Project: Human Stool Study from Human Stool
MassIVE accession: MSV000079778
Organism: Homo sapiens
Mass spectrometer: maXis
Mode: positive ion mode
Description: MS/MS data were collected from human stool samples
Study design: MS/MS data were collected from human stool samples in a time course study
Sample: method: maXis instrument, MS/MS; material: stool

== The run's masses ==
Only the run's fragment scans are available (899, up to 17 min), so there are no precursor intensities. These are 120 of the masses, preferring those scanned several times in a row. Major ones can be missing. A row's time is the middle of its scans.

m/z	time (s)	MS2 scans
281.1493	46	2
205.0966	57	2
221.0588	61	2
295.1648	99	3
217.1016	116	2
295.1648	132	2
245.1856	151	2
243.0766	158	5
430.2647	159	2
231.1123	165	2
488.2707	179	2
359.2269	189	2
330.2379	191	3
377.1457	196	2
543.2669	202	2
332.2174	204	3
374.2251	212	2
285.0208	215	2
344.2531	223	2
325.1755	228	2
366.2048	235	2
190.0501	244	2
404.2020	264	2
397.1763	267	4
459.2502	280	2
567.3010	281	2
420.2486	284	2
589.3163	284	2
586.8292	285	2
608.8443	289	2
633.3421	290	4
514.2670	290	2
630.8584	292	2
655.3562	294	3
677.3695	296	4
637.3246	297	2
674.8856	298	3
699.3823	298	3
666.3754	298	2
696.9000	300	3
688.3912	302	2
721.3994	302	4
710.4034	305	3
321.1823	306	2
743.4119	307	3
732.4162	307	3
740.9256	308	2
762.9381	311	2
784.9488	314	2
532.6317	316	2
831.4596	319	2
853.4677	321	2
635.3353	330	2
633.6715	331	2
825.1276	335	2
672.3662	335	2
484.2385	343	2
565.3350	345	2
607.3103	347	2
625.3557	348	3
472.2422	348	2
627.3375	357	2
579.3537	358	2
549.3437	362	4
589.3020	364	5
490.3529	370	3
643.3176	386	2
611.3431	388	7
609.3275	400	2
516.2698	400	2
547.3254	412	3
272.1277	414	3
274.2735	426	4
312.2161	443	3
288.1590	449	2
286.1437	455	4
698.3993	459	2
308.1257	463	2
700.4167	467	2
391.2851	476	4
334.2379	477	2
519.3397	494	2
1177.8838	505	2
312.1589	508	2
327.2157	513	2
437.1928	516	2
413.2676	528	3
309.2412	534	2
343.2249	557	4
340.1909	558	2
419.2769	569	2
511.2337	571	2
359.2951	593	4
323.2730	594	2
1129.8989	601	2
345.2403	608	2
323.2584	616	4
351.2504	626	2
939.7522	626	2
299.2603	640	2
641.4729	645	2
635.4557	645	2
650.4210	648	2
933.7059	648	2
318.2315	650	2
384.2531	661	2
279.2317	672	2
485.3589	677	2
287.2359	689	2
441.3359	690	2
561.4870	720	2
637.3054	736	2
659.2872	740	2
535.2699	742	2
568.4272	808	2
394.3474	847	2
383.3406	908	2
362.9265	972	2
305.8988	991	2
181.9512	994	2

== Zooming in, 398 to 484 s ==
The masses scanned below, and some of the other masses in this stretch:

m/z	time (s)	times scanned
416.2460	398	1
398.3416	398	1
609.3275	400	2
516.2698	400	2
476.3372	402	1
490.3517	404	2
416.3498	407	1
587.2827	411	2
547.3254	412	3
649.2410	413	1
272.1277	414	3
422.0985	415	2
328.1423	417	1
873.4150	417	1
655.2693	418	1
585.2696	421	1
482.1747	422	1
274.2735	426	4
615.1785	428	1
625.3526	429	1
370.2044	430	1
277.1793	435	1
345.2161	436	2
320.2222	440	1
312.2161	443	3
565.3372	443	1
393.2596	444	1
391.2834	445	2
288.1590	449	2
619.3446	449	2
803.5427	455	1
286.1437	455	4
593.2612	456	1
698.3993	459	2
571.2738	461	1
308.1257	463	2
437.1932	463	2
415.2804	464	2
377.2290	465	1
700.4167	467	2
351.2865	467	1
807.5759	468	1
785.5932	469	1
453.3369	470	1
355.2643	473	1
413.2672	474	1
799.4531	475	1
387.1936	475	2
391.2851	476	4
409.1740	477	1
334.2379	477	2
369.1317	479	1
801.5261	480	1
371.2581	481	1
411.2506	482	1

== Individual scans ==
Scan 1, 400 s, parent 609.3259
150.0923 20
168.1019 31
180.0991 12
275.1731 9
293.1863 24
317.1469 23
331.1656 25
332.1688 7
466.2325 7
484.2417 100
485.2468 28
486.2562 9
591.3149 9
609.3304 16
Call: Likely formula C33H44N4O7 ([M+H]+, ion C33H45N4O7+). Confidence 0.85. Likely class: Tetrapyrroles and derivatives. A better scan would help confirm this.
Assigned peaks: 609.3304 precursor; 591.3149 C33H43N4O6+ (loss of H2O); 484.2417 C26H34N3O6+; 466.2325 C26H32N3O5+; 331.1656 C18H23N2O4+; 317.1469 C12H21N4O6+; 293.1863 C16H25N2O3+; 168.1019 C9H14NO2+; 150.0923 C9H12NO+
Chance of each structure for C33H44N4O7 [M+H]+: CCC1=C(C)C(Cc2[nH]c(Cc3[nH]c(CC4NC(=O)C(C)=C4CCO)c(C)c3CCC(=O)O)c(CCC(=O)O)c2C)NC1=O 0.11; other 0.89

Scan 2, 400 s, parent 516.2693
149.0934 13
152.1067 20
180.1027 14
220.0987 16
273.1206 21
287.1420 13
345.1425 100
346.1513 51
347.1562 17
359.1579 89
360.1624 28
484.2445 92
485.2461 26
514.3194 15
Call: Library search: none. No formula scored well. Mass differences fit CH4O to 484.2445.

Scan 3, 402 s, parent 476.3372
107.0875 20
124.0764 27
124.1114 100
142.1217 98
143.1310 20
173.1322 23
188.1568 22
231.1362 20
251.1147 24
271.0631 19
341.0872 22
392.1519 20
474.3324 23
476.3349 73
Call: Best ion formula, uncertain: C28H46NO5+. A better scan would help confirm this.

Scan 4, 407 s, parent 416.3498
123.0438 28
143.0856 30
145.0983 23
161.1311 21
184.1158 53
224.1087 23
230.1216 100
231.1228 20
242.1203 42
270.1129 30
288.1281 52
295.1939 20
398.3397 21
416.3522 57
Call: Best ion formula, uncertain: C27H46NO2+. A better scan would help confirm this. Some main peaks are unassigned, so the spectrum may be mixed.

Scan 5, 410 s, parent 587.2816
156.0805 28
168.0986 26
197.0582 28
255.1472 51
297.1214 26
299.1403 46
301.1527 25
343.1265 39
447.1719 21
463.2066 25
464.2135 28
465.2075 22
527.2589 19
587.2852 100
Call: Best ion formula, uncertain: C33H39N4O6+. A better scan would help confirm this. Confidence 0.58.
Assigned peaks: 587.2852 precursor; 465.2075 C31H29O4+; 343.1265 C18H19N2O5+; 299.1403 C17H19N2O3+; 197.0582 C11H7N3O+•; 168.0986 C4H14N3O4+; 156.0805 C11H10N+
Chance of each structure for C33H38N4O6 [M+H]+: CC=C1C(=Cc2[nH]c(C=c3[nH]c(=CC4=NC(=O)C(CC)=C4C)c(C)c3CCC(=O)O)c(CCC(=O)O)c2C)N=C(O)C1C 0.08; CCC1=C(C)C(C=c2[nH]c(=Cc3[nH]c(C=C4NC(=O)C(C)=C4CC)c(C)c3CCC(=O)O)c(CCC(=O)O)c2C)=NC1=O 0.06; other 0.86

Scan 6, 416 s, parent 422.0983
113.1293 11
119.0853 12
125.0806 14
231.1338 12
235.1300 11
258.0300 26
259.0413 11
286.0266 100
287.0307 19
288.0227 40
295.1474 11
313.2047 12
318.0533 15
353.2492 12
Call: C20H20ClNO7, seen as [M+H]+; assigned to O-Des[2-aminoethyl]-O-carboxymethyl dehydroamlodipine, CCOC(=O)c1c(COCC(=O)O)nc(C)c(C(=O)OC)c1-c1ccccc1Cl. Confidence 1.00. Likely class: Benzene and substituted derivatives.
Assigned peaks: 318.0533 C16H13ClNO4+; 286.0266 C15H9ClNO3+; 259.0413 C14H10ClNO2+•; 258.0300 C14H9ClNO2+; 119.0853 C9H11+
Chance of each structure for C20H20ClNO7 [M+H]+: O-Des[2-aminoethyl]-O-carboxymethyl dehydroamlodipine, CCOC(=O)c1c(COCC(=O)O)nc(C)c(C(=O)OC)c1-c1ccccc1Cl 1.00; other 0.00

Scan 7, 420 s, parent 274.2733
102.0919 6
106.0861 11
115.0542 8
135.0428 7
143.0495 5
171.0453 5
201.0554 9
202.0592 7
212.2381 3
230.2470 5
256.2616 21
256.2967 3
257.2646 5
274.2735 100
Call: Best ion formula, uncertain: C16H36NO2+.

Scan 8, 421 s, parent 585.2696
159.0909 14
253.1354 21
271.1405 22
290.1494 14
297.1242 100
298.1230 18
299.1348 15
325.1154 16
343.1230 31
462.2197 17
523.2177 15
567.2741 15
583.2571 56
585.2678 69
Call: Best ion formula, uncertain: C33H37N4O6+. Confidence 0.66.
Assigned peaks: 585.2678 precursor; 462.2197 C30H28N3O2+; 343.1230 C22H17NO3+•; 325.1154 C13H17N4O6+; 299.1348 C12H19N4O5+; 298.1230 C21H16NO+; 297.1242 C17H17N2O3+; 290.1494 C15H20N3O3+; 271.1405 C11H19N4O4+; 253.1354 C16H17N2O+; 159.0909 C10H11N2+

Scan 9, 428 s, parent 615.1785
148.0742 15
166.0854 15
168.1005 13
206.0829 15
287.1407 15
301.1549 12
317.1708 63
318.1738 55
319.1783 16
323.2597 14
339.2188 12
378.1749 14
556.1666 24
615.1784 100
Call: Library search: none. Ranked ion formulas (unconfirmed): C27H32N2NaO13+, score 0.18.

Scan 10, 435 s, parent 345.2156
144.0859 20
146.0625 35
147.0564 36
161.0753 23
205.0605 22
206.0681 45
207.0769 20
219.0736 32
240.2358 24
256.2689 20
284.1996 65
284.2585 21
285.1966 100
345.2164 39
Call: Best ion formula, uncertain: C20H29N2O3+. A better scan would help confirm this. Some main peaks are unassigned, so the spectrum may be mixed.

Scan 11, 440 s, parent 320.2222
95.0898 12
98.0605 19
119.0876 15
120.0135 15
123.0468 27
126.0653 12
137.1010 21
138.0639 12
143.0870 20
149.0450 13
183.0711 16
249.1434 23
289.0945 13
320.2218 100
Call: Best ion formula, uncertain: C19H30NO3+. Some main peaks are unassigned, so the spectrum may be mixed.

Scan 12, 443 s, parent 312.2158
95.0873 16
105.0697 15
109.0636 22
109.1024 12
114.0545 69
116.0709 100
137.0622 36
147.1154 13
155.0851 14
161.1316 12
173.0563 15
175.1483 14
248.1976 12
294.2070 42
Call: Likely formula C17H29NO4 ([M+H]+, ion C17H30NO4+). Confidence 0.82.
Assigned peaks: 294.2070 C17H28NO3+ (loss of H2O); 175.1483 C13H19+; 161.1316 C12H17+; 155.0851 C12H11+; 116.0709 C5H10NO2+; 114.0545 C5H8NO2+; 109.1024 C8H13+; 105.0697 C8H9+

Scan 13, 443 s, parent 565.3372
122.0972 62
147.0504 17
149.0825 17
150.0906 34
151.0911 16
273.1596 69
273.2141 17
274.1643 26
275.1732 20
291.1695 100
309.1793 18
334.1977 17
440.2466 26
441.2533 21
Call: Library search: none. No formula scored well. Small ions: 122.0972 C8H12N+.

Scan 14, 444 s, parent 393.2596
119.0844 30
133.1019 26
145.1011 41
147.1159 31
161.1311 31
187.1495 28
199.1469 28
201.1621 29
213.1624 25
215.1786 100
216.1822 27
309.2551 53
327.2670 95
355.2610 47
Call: Best ion formula, uncertain: C21H38NaO5+. Confidence 0.50.
Assigned peaks: 187.1495 C14H19+; 147.1159 C11H15+; 145.1011 C11H13+; 133.1019 C10H13+

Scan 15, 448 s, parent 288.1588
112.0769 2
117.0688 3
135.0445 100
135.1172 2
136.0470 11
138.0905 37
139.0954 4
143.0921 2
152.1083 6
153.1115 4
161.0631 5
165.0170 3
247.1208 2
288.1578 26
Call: Tentative: Piperanine (C17H21NO3, [M+H]+), O=C(C=CCCc1ccc2c(c1)OCO2)N1CCCCC1, or a close isomer. Compound class: Organoheterocyclic compounds > Benzodioxoles.
Assigned peaks: 288.1578 precursor; 152.1083 C9H14NO+; 138.0905 C8H12NO+; 135.0445 C8H7O2+; 117.0688 C9H9+

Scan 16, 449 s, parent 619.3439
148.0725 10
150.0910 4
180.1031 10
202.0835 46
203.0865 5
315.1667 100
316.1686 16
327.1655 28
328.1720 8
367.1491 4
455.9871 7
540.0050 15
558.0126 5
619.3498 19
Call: Tentatively Stercobilinogen, CCC1C(=O)NC(Cc2[nH]c(Cc3[nH]c(CC4NC(=O)C(C)C4CC)c(C)c3CCC(=O)O)c(CCC(=O)O)c2C)C1C (C33H48N4O6, [M+Na]+). Confidence 0.69.
Assigned peaks: 619.3498 precursor; 367.1491 C20H24NaO5+; 180.1031 C10H14NO2+
Chance of each structure for C33H48N4O6 [M+Na]+: Stercobilinogen, CCC1C(=O)NC(Cc2[nH]c(Cc3[nH]c(CC4NC(=O)C(C)C4CC)c(C)c3CCC(=O)O)c(CCC(=O)O)c2C)C1C 0.69; other 0.31

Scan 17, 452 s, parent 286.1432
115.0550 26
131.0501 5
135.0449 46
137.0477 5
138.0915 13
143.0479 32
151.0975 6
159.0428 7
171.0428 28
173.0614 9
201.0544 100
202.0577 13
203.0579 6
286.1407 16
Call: Tentatively Piperine, O=C(C=CC=Cc1ccc2c(c1)OCO2)N1CCCCC1 (C17H19NO3, [M+H]+). Confidence 0.52. Likely class: Benzodioxoles. A better scan would help confirm this.
Assigned peaks: 286.1407 precursor; 201.0544 C12H9O3+ (loss of C5H11N); 138.0915 C8H12NO+; 135.0449 C8H7O2+; 131.0501 C9H7O+; 115.0550 C9H7+
Chance of each structure for C17H19NO3 [M+H]+: Piperine, O=C(C=CC=Cc1ccc2c(c1)OCO2)N1CCCCC1 0.52; other 0.48

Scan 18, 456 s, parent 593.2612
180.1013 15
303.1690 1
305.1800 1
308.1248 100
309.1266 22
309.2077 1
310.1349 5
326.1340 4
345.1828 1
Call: Comes out with scan 17, and together they fit one molecule, C17H19NO3, as [M+H]+ there and [2M+Na]+ here. That would make the ion C34H38N2NaO6+.
Assigned peaks: 308.1248 C17H19NNaO3+; 180.1013 C10H14NO2+

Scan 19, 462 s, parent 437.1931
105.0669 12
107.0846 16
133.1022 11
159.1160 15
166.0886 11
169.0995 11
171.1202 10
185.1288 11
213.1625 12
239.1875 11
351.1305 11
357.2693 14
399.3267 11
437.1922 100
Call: Best ion formula, uncertain: C24H30NaO6+. A better scan would help confirm this.

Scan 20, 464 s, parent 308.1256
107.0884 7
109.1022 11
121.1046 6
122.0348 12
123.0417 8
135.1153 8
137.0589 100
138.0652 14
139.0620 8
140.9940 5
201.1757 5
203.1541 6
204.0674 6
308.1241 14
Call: Likely formula C17H19NO3 ([M+Na]+, ion C17H19NNaO3+). Confidence 0.80.
Assigned peaks: 308.1241 precursor; 137.0589 C8H9O2+; 123.0417 C5H8NaO2+; 109.1022 C8H13+
Chance of each structure for C17H19NO3 [M+Na]+: N-[(4-hydroxy-3-methoxyphenyl)methyl]-3-phenylpropanamide, COc1cc(CNC(=O)CCc2ccccc2)ccc1O 0.09; N-[2-(3,4-dihydroxyphenyl)ethyl]-3-phenylpropanamide, O=C(CCc1ccccc1)NCCc1ccc(O)c(O)c1 0.05; other 0.86

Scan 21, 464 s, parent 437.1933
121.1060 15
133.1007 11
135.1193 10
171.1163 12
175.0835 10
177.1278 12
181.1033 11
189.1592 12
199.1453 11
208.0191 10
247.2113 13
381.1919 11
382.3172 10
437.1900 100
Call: Best ion formula, uncertain: C24H30NaO6+. A better scan would help confirm this.

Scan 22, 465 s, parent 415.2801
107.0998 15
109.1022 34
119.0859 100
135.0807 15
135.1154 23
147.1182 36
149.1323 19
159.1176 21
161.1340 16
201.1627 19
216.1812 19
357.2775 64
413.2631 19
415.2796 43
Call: Best ion formula, uncertain: C24H40NaO4+. Confidence 0.84.
Assigned peaks: 415.2796 precursor; 159.1176 C12H15+; 149.1323 C11H17+; 135.0807 C9H11O+; 119.0859 C9H11+; 109.1022 C8H13+
Chance of each structure for C24H40O4 [M+Na]+: Deoxycholic acid, CC(CCC(=O)O)C1CCC2C3CCC4CC(O)CCC4(C)C3CC(O)C12C 0.07; ChenoDeoxyCholic acid, CC(CCC(=O)O)C1CCC2C3C(O)CC4CC(O)CCC4(C)C3CCC12C 0.04; CC(CCC(=O)O)C1CCC2C1C(C)CC1C2C(O)CC2CC(O)CCC21C 0.04; other 0.85

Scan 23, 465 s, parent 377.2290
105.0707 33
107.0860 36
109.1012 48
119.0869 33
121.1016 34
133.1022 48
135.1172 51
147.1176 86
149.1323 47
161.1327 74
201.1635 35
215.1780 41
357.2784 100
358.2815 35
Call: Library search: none. No formula scored well. Mass differences fit C6H10O5 to 215.1780. Small ions: 161.1327 C12H17+, 149.1323 C11H17+, 147.1176 C11H15+, 135.1172 C10H15+, 133.1022 C10H13+, 121.1016 C9H13+, 109.1012 C8H13+, 107.0860 C8H11+, 105.0707 C8H9+.

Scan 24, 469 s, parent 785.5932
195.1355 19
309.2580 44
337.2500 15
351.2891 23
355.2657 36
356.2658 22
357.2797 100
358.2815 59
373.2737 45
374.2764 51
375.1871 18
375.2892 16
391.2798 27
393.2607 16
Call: Best ion formula, uncertain: C48H81O8+. Confidence 0.89.
Assigned peaks: 393.2607 C30H33+; 375.2892 C24H39O3+; 373.2737 C24H37O3+; 357.2797 C24H37O2+; 355.2657 C24H35O2+; 351.2891 C22H39O3+; 309.2580 C23H33+

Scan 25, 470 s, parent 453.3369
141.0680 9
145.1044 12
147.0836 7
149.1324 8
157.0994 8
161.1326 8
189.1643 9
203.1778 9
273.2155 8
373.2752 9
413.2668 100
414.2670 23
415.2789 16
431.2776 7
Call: Best ion formula, uncertain: C30H45O3+. Some main peaks are unassigned, so the spectrum may be mixed.

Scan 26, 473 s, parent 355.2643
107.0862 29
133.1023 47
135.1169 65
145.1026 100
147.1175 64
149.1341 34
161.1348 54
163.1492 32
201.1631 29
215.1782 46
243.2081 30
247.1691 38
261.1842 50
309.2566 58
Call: Best ion formula, uncertain: C24H35O2+. May be an in-source fragment. Confidence 0.80.
Assigned peaks: 309.2566 C23H33+ (loss of CH2O2); 261.1842 C17H25O2+ (loss of C7H10); 247.1691 C16H23O2+; 215.1782 C16H23+; 201.1631 C15H21+; 163.1492 C12H19+; 147.1175 C11H15+; 135.1169 C10H15+; 133.1023 C10H13+; 107.0862 C8H11+

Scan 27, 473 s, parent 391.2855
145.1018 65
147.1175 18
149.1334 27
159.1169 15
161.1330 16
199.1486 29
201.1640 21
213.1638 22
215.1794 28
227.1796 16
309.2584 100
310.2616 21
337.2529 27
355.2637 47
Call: Neutral formula C24H38O4 ([M+H]+); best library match 12-Ketolithocholic acid, SMILES CC(CCC(=O)O)C1CCC2C3CCC4CC(O)CCC4(C)C3CC(=O)C12C. (Lipids and lipid-like molecules / Steroids and steroid derivatives).
Assigned peaks: 355.2637 C24H35O2+ (loss of 2 H2O); 337.2529 C24H33O+ (loss of 3 H2O); 309.2584 C23H33+; 227.1796 C17H23+; 215.1794 C16H23+; 213.1638 C16H21+; 201.1640 C15H21+; 199.1486 C15H19+; 161.1330 C12H17+; 159.1169 C12H15+; 149.1334 C11H17+; 147.1175 C11H15+; 145.1018 C11H13+

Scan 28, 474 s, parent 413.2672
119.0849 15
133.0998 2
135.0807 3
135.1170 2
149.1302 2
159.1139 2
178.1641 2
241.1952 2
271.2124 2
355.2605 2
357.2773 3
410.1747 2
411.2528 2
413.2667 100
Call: Appears at about the same time as scan 27, and the two masses fit one molecule, C24H38O4, as [M+H]+ there and [M+Na]+ here. So this ion is probably C24H38NaO4+.
Assigned peaks: 413.2667 precursor; 355.2605 C22H36NaO2+ (loss of C2H2O2); 241.1952 C18H25+; 135.1170 C10H15+; 135.0807 C9H11O+; 119.0849 C9H11+
Chance of each structure for C24H38O4 [M+Na]+: Apocholic acid, CC(CCC(=O)O)C1CCC2=C3CCC4CC(O)CCC4(C)C3CC(O)C21C 0.20; 3alpha,12beta-Dihydroxy-5beta-chol-6-en-24-oic Acid, CC(CCC(=O)O)C1CCC2C3C=CC4CC(O)CCC4(C)C3CC(O)C12C 0.07; 3beta,19-Dihydroxychol-5-en-24-oic Acid, CC(CCC(=O)O)C1CCC2C3CC=C4CC(O)CCC4(CO)C3CCC12C 0.04; other 0.69

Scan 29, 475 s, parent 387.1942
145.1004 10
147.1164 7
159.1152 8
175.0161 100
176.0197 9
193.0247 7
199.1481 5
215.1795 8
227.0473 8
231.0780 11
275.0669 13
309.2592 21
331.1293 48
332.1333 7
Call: Best ion formula, uncertain: C19H32O6P+. Confidence 0.66.
Assigned peaks: 331.1293 C15H24O6P+ (loss of C4H8); 275.0669 C11H16O6P+; 231.0780 C10H16O4P+; 227.0473 C10H12O4P+; 215.1795 C16H23+; 199.1481 C15H19+; 193.0247 C6H10O5P+; 175.0161 C6H8O4P+; 147.1164 C11H15+; 145.1004 C11H13+
Chance of each structure for C19H31O6P [M+H]+: CC(C)(C)c1ccc(OP2(=O)OCC(CO)(CO)CO2)c(C(C)(C)C)c1 (in silico) 0.18; other 0.82

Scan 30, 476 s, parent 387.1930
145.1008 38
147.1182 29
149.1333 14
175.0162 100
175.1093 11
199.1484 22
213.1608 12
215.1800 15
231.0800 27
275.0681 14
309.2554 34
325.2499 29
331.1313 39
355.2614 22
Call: Best ion formula, uncertain: C21H27N2O5+. A better scan would help confirm this.

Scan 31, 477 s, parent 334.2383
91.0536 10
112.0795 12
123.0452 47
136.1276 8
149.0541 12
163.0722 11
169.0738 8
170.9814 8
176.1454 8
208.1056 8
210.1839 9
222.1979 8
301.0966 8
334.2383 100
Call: Best ion formula, uncertain: C20H32NO3+.

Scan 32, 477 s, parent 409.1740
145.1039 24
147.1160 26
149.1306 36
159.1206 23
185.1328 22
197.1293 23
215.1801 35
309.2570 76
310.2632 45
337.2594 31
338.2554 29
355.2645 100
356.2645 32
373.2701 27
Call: Best ion formula, uncertain: C21H26N2NaO5+. Another ion of the same compound would help confirm this. Some main peaks are unassigned, so the spectrum may be mixed.

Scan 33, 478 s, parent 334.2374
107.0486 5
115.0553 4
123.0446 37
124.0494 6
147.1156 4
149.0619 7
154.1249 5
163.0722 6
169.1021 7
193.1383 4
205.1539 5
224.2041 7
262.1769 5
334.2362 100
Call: The ion is C20H32NO3+.

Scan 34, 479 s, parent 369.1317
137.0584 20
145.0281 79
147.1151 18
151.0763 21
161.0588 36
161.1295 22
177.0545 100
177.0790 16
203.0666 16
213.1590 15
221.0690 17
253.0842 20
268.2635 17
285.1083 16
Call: Likely formula C21H20O6 ([M+H]+, ion C21H21O6+). Confidence 0.93.
Assigned peaks: 253.0842 C16H13O3+; 177.0545 C10H9O3+; 161.0588 C10H9O2+; 151.0763 C9H11O2+; 145.0281 C9H5O2+
Chance of each structure for C21H20O6 [M+H]+: curcumin, COc1cc(C=CC(=O)CC(=O)C=Cc2ccc(O)c(OC)c2)ccc1O 0.10; COc1ccc(C=CC(=O)CC(=O)C=Cc2cccc(O)c2OC)cc1O 0.06; COc1ccc(C=CC(=O)CC(=O)C=Cc2ccc(O)c(OC)c2)cc1O 0.06; COc1cc(C=CC(=O)CC(=O)C=Cc2ccc(O)c(CO)c2)ccc1O 0.06; COc1cc(C=CC(=O)CC(=O)C=Cc2cccc(O)c2OC)ccc1O 0.04; other 0.68

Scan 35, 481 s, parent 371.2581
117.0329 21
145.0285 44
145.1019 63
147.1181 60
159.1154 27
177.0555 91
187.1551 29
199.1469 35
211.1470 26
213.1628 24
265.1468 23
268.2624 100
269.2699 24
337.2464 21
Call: Best ion formula, uncertain: C24H35O3+.

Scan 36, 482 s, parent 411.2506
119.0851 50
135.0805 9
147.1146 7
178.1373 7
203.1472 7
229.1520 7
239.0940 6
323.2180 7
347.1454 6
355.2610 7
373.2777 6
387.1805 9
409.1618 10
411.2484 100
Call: The ion is C24H36NaO4+. Another ion of the same compound would help confirm this.

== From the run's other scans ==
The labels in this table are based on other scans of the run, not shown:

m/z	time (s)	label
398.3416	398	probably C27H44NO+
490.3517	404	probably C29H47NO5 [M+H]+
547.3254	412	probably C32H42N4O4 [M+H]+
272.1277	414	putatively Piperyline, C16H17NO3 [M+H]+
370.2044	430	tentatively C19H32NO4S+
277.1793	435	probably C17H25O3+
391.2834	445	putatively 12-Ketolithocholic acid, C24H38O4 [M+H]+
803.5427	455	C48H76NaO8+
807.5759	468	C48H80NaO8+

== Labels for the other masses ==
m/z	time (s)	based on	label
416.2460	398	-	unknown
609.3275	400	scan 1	probably C33H44N4O7 [M+H]+
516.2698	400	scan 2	unknown
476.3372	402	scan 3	tentatively C28H46NO5+
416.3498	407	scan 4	tentatively C27H46NO2+ (the spectrum may be mixed)
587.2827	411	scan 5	tentatively C33H39N4O6+
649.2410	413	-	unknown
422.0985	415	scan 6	O-Des[2-aminoethyl]-O-carboxymethyl dehydroamlodipine, C20H20ClNO7 [M+H]+
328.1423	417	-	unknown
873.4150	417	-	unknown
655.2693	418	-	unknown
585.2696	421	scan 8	tentatively C33H37N4O6+
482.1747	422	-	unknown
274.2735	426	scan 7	tentatively C16H36NO2+
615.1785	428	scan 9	unknown
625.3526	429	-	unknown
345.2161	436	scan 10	tentatively C20H29N2O3+ (the spectrum may be mixed)
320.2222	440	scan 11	tentatively C19H30NO3+ (the spectrum may be mixed)
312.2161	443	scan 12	probably C17H29NO4 [M+H]+
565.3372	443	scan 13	unknown
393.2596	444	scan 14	tentatively C21H38NaO5+
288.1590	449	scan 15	tentatively Piperanine or an isomer, C17H21NO3 [M+H]+
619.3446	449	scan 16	tentatively Stercobilinogen, C33H48N4O6 [M+Na]+
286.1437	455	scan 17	tentatively Piperine, C17H19NO3 [M+H]+
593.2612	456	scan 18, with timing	probably [2M+Na]+ of the molecule that gives 286.1437 (tentatively Piperine)
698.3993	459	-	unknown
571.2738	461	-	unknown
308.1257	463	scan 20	probably C17H19NO3 [M+Na]+
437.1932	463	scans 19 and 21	tentatively C24H30NaO6+
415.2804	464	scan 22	tentatively C24H40NaO4+
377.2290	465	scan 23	unknown
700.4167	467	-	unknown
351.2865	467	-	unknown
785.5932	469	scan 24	tentatively C48H81O8+
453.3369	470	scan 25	tentatively C30H45O3+ (the spectrum may be mixed)
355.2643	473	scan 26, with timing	probably [M+H-2H2O]+ of the molecule that gives 391.2851 (putatively 12-Ketolithocholic acid)
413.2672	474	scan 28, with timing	probably [M+Na]+ of the molecule that gives 391.2851 (putatively 12-Ketolithocholic acid)
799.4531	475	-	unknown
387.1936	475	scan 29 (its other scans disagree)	tentatively C19H32O6P+
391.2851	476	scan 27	putatively 12-Ketolithocholic acid, C24H38O4 [M+H]+
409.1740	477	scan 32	tentatively C21H26N2NaO5+ (the spectrum may be mixed)
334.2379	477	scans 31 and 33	tentatively C20H32NO3+
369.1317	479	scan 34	probably C21H20O6 [M+H]+
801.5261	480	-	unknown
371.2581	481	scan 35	tentatively C24H35O3+
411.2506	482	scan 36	probably C24H36NaO4+

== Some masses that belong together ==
- At 455 s, 2 masses probably come from one molecule, tentatively Piperine (C17H19NO3): 286.1437 [M+H]+ and 593.2612 [2M+Na]+.
- At 476 s, 3 masses probably come from one molecule, putatively 12-Ketolithocholic acid (C24H38O4): 391.2851 [M+H]+, 413.2672 [M+Na]+ and 355.2643 [M+H-2H2O]+.